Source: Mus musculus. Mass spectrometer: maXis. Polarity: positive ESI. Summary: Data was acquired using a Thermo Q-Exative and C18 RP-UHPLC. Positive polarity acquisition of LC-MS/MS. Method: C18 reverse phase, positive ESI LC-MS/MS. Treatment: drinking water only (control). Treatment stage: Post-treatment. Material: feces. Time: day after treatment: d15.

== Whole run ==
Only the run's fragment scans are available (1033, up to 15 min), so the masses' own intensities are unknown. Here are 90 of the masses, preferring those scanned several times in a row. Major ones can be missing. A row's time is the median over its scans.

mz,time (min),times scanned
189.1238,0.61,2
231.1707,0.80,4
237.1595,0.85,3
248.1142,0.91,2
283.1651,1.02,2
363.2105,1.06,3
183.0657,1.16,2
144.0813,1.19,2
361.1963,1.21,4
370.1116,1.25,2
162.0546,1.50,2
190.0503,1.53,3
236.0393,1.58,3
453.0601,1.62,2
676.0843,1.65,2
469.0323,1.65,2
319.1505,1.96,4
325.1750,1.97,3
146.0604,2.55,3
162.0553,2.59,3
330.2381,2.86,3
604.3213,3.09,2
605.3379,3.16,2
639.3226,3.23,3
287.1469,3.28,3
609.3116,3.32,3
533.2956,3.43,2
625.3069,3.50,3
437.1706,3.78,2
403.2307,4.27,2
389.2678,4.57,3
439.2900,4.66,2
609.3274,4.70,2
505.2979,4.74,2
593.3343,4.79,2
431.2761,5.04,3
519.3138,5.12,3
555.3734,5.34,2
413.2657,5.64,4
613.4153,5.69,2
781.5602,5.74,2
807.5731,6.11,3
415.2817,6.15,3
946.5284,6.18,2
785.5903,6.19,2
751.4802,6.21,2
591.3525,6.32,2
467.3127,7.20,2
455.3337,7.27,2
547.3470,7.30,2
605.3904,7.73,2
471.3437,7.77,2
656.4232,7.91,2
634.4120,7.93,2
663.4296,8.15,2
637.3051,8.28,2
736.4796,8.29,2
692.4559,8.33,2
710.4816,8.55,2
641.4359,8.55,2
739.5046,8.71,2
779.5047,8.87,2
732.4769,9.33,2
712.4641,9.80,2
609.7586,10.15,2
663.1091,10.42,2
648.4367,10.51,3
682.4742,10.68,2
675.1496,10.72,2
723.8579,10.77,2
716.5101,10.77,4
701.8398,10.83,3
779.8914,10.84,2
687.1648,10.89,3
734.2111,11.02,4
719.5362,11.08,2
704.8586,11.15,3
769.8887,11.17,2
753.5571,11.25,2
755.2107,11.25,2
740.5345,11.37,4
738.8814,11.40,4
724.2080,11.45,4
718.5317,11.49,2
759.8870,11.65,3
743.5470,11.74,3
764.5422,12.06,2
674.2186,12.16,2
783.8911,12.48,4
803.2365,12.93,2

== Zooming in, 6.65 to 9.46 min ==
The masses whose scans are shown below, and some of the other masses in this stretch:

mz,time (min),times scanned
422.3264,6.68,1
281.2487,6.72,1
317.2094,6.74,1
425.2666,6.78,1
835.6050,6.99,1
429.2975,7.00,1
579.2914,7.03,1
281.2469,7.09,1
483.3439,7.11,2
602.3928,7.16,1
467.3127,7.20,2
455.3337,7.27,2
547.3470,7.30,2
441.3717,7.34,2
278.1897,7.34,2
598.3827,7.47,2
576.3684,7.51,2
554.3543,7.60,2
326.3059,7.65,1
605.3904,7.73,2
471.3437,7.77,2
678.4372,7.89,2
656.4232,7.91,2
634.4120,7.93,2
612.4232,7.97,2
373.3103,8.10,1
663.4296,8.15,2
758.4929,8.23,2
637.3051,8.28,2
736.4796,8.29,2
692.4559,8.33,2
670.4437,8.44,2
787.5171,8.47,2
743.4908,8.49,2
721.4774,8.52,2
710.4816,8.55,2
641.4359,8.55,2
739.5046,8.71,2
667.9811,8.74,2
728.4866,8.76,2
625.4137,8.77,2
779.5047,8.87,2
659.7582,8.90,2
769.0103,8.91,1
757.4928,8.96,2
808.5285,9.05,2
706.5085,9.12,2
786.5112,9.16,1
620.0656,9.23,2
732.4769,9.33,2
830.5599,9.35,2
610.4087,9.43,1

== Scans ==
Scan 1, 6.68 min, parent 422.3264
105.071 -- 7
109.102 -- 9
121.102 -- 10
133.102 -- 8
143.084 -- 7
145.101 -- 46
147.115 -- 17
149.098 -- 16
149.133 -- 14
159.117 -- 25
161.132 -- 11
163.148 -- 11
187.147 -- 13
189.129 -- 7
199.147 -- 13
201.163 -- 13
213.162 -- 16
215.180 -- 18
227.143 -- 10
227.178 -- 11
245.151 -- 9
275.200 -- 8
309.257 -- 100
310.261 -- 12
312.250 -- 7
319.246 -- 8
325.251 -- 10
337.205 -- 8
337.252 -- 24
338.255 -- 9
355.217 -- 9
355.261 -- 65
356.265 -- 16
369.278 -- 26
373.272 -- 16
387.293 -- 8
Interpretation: [M+NH4]+ of C25H40O4; probably methyl (3alpha)-3-hydroxy-12-oxocholan-24-oate, COC(=O)CCC(C)C1CCC2C3CCC4CC(O)CCC4(C)C3CC(=O)C12C or a near isomer. Likely class: Steroids and steroid derivatives.
Candidates for C25H40O4 [M+NH4]+, with the chance of each: methyl (3alpha)-3-hydroxy-12-oxocholan-24-oate, COC(=O)CCC(C)C1CCC2C3CCC4CC(O)CCC4(C)C3CC(=O)C12C, p=26%; COC1CCC2(C)C(CCC3C2CC(=O)C2(C)C(C(C)CCC(=O)O)CCC32)C1, p=16%; COC(=O)CCC(C)C1CCC2C3CCC4CCCCC4(C)C3C(O)C(=O)C12C, p=4%; not listed, p=54%
Peaks: 105.071: C8H9+; 121.102: C9H13+; 133.102: C10H13+; 145.101: C11H13+; 149.133: C11H17+; 159.117: C12H15+; 161.132: C12H17+; 163.148: C12H19+; 187.147: C14H19+; 199.147: C15H19+; 201.163: C15H21+; 215.180: C16H23+; 227.143: C16H19O+; 227.178: C17H23+; 275.200: C18H27O2+; 309.257: C23H33+; 325.251: C23H33O+; 337.252: C24H33O+; 355.261: C24H35O2+; 369.278: C25H37O2+ (2 H2O + NH3 lost); 373.272: C24H37O3+

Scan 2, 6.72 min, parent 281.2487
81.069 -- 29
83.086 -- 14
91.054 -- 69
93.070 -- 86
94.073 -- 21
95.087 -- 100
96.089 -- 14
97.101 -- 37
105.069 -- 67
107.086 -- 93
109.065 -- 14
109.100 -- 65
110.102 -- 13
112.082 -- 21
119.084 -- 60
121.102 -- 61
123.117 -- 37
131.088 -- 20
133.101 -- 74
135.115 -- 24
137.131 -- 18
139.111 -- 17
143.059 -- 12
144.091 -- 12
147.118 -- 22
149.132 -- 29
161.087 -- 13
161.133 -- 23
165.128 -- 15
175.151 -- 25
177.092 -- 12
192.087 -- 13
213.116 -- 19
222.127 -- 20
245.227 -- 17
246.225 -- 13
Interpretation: The ion is C18H33O2+. Likely class: Fatty Acyls.
Peaks: 81.069: C6H9+; 83.086: C6H11+; 91.054: C7H7+; 93.070: C7H9+; 97.101: C7H13+; 105.069: C8H9+; 107.086: C8H11+; 109.065: C7H9O+; 109.100: C8H13+; 121.102: C9H13+; 123.117: C9H15+; 133.101: C10H13+; 139.111: C9H15O+; 149.132: C11H17+; 165.128: C11H17O+; 245.227: C18H29+ (2 H2O lost)

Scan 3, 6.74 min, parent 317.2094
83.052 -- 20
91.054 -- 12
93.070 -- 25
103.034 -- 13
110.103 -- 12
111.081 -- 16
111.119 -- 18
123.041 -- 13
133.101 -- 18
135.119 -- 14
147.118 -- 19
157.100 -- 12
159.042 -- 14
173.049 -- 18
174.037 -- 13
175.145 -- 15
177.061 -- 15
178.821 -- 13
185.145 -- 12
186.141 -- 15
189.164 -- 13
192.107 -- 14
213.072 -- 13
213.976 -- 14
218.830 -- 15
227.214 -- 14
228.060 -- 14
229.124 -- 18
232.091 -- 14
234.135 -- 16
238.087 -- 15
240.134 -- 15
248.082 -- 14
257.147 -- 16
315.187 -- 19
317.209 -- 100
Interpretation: Ion formula probably C18H30NaO3+. This scan alone may not settle the call. Much of the strong signal is not assigned to this ion.

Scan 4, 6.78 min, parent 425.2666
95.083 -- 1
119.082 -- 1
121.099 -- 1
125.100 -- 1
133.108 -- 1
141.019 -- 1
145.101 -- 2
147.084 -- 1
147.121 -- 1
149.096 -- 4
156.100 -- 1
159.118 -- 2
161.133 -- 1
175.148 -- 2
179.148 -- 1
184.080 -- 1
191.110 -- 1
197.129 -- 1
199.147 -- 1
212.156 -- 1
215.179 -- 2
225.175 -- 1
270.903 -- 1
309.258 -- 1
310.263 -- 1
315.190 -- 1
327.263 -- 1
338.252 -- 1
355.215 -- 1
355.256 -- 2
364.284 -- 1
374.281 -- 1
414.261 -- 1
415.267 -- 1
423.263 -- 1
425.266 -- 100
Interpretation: Ion formula probably C25H38NaO4+. This scan alone may not settle the call.

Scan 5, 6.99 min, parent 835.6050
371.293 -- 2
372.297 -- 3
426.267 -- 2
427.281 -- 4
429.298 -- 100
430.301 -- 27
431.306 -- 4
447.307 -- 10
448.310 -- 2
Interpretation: Ion formula probably C50H84NaO8+. Likely class: Steroids and steroid derivatives.
Peaks: 427.281: C25H40NaO4+

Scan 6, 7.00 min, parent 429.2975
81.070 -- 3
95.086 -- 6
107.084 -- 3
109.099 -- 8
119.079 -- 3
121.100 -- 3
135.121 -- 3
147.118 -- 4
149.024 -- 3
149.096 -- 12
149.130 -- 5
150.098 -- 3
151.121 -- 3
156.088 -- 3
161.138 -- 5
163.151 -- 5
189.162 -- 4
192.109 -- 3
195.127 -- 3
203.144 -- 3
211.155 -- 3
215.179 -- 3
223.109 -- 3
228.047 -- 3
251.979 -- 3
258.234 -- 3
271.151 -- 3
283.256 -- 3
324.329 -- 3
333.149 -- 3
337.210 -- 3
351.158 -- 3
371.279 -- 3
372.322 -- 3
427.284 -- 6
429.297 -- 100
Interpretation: Ion formula probably C27H41O4+. This scan alone may not settle the call.

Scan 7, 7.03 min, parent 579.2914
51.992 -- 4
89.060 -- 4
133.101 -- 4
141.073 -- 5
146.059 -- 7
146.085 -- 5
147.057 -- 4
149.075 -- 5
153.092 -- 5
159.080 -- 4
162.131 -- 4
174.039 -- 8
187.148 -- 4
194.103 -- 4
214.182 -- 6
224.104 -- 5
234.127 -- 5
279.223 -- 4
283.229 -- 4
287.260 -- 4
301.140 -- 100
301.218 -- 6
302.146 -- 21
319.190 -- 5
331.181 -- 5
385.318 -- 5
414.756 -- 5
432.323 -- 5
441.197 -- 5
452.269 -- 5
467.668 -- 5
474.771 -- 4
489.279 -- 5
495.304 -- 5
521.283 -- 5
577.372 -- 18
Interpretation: Ion formula probably C32H44NaO8+. This scan alone may not settle the call.
Peaks: 133.101: C10H13+; 153.092: C9H13O2+; 159.080: C11H11O+; 187.148: C14H19+; 301.140: C16H22NaO4+; 319.190: C19H27O4+

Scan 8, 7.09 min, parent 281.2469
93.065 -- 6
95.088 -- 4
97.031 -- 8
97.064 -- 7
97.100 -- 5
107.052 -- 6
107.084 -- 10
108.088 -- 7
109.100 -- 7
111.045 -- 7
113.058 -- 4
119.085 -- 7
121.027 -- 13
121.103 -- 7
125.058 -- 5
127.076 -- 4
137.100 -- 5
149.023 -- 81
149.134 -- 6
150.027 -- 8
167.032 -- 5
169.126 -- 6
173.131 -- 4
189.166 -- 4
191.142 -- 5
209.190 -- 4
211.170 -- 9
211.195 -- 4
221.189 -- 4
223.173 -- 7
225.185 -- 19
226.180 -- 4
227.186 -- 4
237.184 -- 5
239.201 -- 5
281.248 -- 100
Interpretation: Ion formula probably C18H33O2+.

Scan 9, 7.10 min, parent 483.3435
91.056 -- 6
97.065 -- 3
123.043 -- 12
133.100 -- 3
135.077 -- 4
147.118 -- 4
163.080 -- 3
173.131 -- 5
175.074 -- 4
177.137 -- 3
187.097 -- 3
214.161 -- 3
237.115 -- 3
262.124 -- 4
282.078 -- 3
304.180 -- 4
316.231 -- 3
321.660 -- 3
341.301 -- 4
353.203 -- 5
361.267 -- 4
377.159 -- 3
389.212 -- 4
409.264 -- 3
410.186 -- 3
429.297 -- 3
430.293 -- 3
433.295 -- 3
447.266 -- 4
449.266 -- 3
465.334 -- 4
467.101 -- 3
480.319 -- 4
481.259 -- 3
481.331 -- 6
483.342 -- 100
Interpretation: Ion formula probably C29H48NaO4+.

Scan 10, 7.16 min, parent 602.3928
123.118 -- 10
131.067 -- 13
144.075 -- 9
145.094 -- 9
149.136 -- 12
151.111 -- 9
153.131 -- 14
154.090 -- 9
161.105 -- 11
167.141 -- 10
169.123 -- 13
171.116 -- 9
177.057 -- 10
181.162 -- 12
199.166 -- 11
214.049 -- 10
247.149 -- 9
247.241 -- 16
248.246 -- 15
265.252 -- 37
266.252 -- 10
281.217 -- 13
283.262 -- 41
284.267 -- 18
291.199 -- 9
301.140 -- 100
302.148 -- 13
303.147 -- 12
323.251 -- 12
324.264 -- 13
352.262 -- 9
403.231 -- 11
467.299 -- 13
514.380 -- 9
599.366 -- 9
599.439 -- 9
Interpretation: Low-mass fragments fit 171.116 C13H15+, 169.123 C10H17O2+. Formula: undetermined. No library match.

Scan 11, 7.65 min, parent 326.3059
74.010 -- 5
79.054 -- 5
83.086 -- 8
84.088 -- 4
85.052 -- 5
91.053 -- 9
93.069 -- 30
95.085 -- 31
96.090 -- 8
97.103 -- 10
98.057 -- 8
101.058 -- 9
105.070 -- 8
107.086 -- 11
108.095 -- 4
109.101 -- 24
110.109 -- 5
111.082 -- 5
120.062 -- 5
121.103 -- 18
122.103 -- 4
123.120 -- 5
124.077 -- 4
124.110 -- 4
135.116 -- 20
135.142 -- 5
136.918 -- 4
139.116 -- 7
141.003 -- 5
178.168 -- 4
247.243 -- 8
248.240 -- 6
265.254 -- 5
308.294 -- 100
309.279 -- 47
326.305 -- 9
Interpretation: The ion is C20H40NO2+.
Peaks: 79.054: C6H7+; 83.086: C6H11+; 93.069: C7H9+; 95.085: C7H11+; 105.070: C8H9+; 107.086: C8H11+; 109.101: C8H13+; 135.116: C10H15+; 247.243: C18H31+; 265.254: C18H33O+ (C2H7NO lost); 308.294: C20H38NO+ (H2O lost); 309.279: C20H37O2+ (NH3 lost); 326.305: C20H40NO2+ (precursor)

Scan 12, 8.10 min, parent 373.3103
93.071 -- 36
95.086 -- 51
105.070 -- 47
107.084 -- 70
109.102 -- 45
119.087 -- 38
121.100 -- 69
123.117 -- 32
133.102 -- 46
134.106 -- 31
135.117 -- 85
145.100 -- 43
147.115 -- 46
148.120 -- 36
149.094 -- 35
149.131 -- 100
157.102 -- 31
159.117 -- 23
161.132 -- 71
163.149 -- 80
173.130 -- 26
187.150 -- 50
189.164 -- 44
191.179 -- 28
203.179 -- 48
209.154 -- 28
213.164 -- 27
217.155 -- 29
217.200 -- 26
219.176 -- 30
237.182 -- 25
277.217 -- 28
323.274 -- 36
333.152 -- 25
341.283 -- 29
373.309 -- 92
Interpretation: The ion is C25H41O2+.

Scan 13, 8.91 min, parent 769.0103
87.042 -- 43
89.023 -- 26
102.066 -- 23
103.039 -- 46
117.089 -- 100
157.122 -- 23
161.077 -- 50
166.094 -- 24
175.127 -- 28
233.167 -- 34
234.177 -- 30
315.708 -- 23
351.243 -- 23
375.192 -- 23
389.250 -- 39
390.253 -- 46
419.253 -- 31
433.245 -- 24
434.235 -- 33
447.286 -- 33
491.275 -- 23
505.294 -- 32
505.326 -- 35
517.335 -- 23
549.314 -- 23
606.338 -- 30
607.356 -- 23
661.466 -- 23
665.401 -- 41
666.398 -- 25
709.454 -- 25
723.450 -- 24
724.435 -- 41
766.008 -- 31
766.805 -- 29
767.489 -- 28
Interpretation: Low-mass fragments fit 103.039 C4H7O3+, 89.023 C3H5O3+. Formula: undetermined. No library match.

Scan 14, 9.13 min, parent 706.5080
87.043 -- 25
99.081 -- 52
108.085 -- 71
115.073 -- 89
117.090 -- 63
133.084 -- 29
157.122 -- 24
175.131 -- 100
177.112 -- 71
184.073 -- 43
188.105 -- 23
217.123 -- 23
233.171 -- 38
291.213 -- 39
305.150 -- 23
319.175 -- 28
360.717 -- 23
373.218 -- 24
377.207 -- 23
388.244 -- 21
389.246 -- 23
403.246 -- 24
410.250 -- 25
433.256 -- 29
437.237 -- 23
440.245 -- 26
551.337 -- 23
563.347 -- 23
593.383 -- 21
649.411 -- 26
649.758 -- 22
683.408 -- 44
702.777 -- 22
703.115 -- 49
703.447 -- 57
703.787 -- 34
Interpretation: Low-mass fragments fit 157.122 C9H17O2+, 87.043 C4H7O2+. Formula: undetermined. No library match.

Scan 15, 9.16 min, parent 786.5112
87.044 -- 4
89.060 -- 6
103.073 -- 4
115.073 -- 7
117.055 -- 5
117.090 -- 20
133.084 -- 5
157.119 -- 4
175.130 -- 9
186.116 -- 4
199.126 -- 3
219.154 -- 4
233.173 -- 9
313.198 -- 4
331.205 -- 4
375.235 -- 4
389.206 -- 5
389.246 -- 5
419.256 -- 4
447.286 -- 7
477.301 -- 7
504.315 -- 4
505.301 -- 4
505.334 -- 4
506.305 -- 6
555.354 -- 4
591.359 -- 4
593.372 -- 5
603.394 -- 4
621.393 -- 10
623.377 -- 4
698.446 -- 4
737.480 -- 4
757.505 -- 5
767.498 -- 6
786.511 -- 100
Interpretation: Low-mass fragments fit 117.055 C5H9O3+, 89.060 C4H9O2+, 87.044 C4H7O2+. Often a marker: 89.060 (polyethylene glycol unit); isomers are possible. Formula: undetermined. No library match.

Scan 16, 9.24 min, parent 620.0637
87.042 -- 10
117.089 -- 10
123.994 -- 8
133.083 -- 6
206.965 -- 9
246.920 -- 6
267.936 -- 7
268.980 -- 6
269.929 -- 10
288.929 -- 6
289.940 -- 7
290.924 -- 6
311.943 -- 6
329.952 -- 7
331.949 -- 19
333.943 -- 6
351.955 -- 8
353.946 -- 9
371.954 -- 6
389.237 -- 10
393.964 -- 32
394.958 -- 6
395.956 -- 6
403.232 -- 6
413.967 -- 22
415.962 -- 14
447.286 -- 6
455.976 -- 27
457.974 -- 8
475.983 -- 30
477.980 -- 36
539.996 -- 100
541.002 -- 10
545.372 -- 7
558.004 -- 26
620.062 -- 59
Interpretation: Likely inorganic or metal-containing ion.

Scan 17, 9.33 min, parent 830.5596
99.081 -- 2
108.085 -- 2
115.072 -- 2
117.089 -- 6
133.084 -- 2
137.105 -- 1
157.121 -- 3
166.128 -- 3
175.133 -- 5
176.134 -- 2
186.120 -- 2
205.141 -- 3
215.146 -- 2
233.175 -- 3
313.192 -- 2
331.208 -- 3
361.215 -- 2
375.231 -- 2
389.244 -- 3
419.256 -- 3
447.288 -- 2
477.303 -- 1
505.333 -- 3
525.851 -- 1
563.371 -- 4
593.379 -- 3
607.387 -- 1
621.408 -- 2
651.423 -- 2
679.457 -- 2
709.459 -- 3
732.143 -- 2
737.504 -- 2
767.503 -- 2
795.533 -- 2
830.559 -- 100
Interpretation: Formula: undetermined. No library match.

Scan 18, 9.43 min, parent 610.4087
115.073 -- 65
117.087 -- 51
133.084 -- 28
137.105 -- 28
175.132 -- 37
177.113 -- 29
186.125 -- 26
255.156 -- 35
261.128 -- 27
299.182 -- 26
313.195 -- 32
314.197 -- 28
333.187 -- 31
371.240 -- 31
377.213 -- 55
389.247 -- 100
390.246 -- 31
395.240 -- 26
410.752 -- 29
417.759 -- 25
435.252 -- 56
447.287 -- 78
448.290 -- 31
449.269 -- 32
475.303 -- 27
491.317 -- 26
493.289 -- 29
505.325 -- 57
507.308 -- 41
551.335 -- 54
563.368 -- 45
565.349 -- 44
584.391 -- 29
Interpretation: Losses from the precursor: C2H7N to 565.349, C3H9N to 551.335. Formula: undetermined. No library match.

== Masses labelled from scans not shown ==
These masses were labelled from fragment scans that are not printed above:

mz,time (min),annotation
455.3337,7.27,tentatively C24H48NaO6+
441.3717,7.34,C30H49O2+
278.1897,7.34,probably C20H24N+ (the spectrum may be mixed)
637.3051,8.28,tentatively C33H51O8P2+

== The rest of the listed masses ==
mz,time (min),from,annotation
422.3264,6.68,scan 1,"likely methyl (3alpha)-3-hydroxy-12-oxocholan-24-oate or an isomer, C25H40O4 [M+NH4]+"
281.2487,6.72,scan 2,C18H33O2+
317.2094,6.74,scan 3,tentatively C18H30NaO3+ (the spectrum may be mixed)
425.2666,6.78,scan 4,tentatively C25H38NaO4+
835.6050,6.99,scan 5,tentatively C50H84NaO8+
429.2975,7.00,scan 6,tentatively C27H41O4+
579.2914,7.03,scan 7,tentatively C32H44NaO8+
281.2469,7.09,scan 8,tentatively C18H33O2+
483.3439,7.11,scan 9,tentatively C29H48NaO4+
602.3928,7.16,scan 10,no label
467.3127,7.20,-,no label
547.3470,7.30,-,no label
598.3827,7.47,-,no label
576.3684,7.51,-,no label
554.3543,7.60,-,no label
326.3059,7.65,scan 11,C20H40NO2+
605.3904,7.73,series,"likely a PEG-type polymer or detergent, in a series with steps of C2H4O"
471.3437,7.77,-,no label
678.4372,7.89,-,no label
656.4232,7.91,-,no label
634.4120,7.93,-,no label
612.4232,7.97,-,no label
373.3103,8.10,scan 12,probably C25H41O2+
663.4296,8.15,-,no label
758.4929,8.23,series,"likely a PEG-type polymer or detergent, in a series with steps of C2H4O"
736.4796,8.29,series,"likely a PEG-type polymer or detergent, in a series with steps of C2H4O"
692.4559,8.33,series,"likely a PEG-type polymer or detergent, in a series with steps of C2H4O"
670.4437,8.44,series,"likely a PEG-type polymer or detergent, in a series with steps of C2H4O"
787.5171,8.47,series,"likely a PEG-type polymer or detergent, in a series with steps of C2H4O"
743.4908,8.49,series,"likely a PEG-type polymer or detergent, in a series with steps of C2H4O"
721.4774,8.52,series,"likely a PEG-type polymer or detergent, in a series with steps of C2H4O"
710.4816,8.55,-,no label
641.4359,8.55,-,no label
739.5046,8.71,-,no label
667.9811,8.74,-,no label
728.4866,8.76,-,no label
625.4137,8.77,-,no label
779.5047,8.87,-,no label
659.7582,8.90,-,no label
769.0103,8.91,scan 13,no label
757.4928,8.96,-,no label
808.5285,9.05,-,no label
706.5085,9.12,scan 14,no label
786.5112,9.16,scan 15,no label
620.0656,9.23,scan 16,probably an inorganic or metal-containing ion
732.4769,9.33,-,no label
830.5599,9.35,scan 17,no label
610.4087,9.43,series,"likely a PEG-type polymer or detergent, in a series with steps of C2H4O"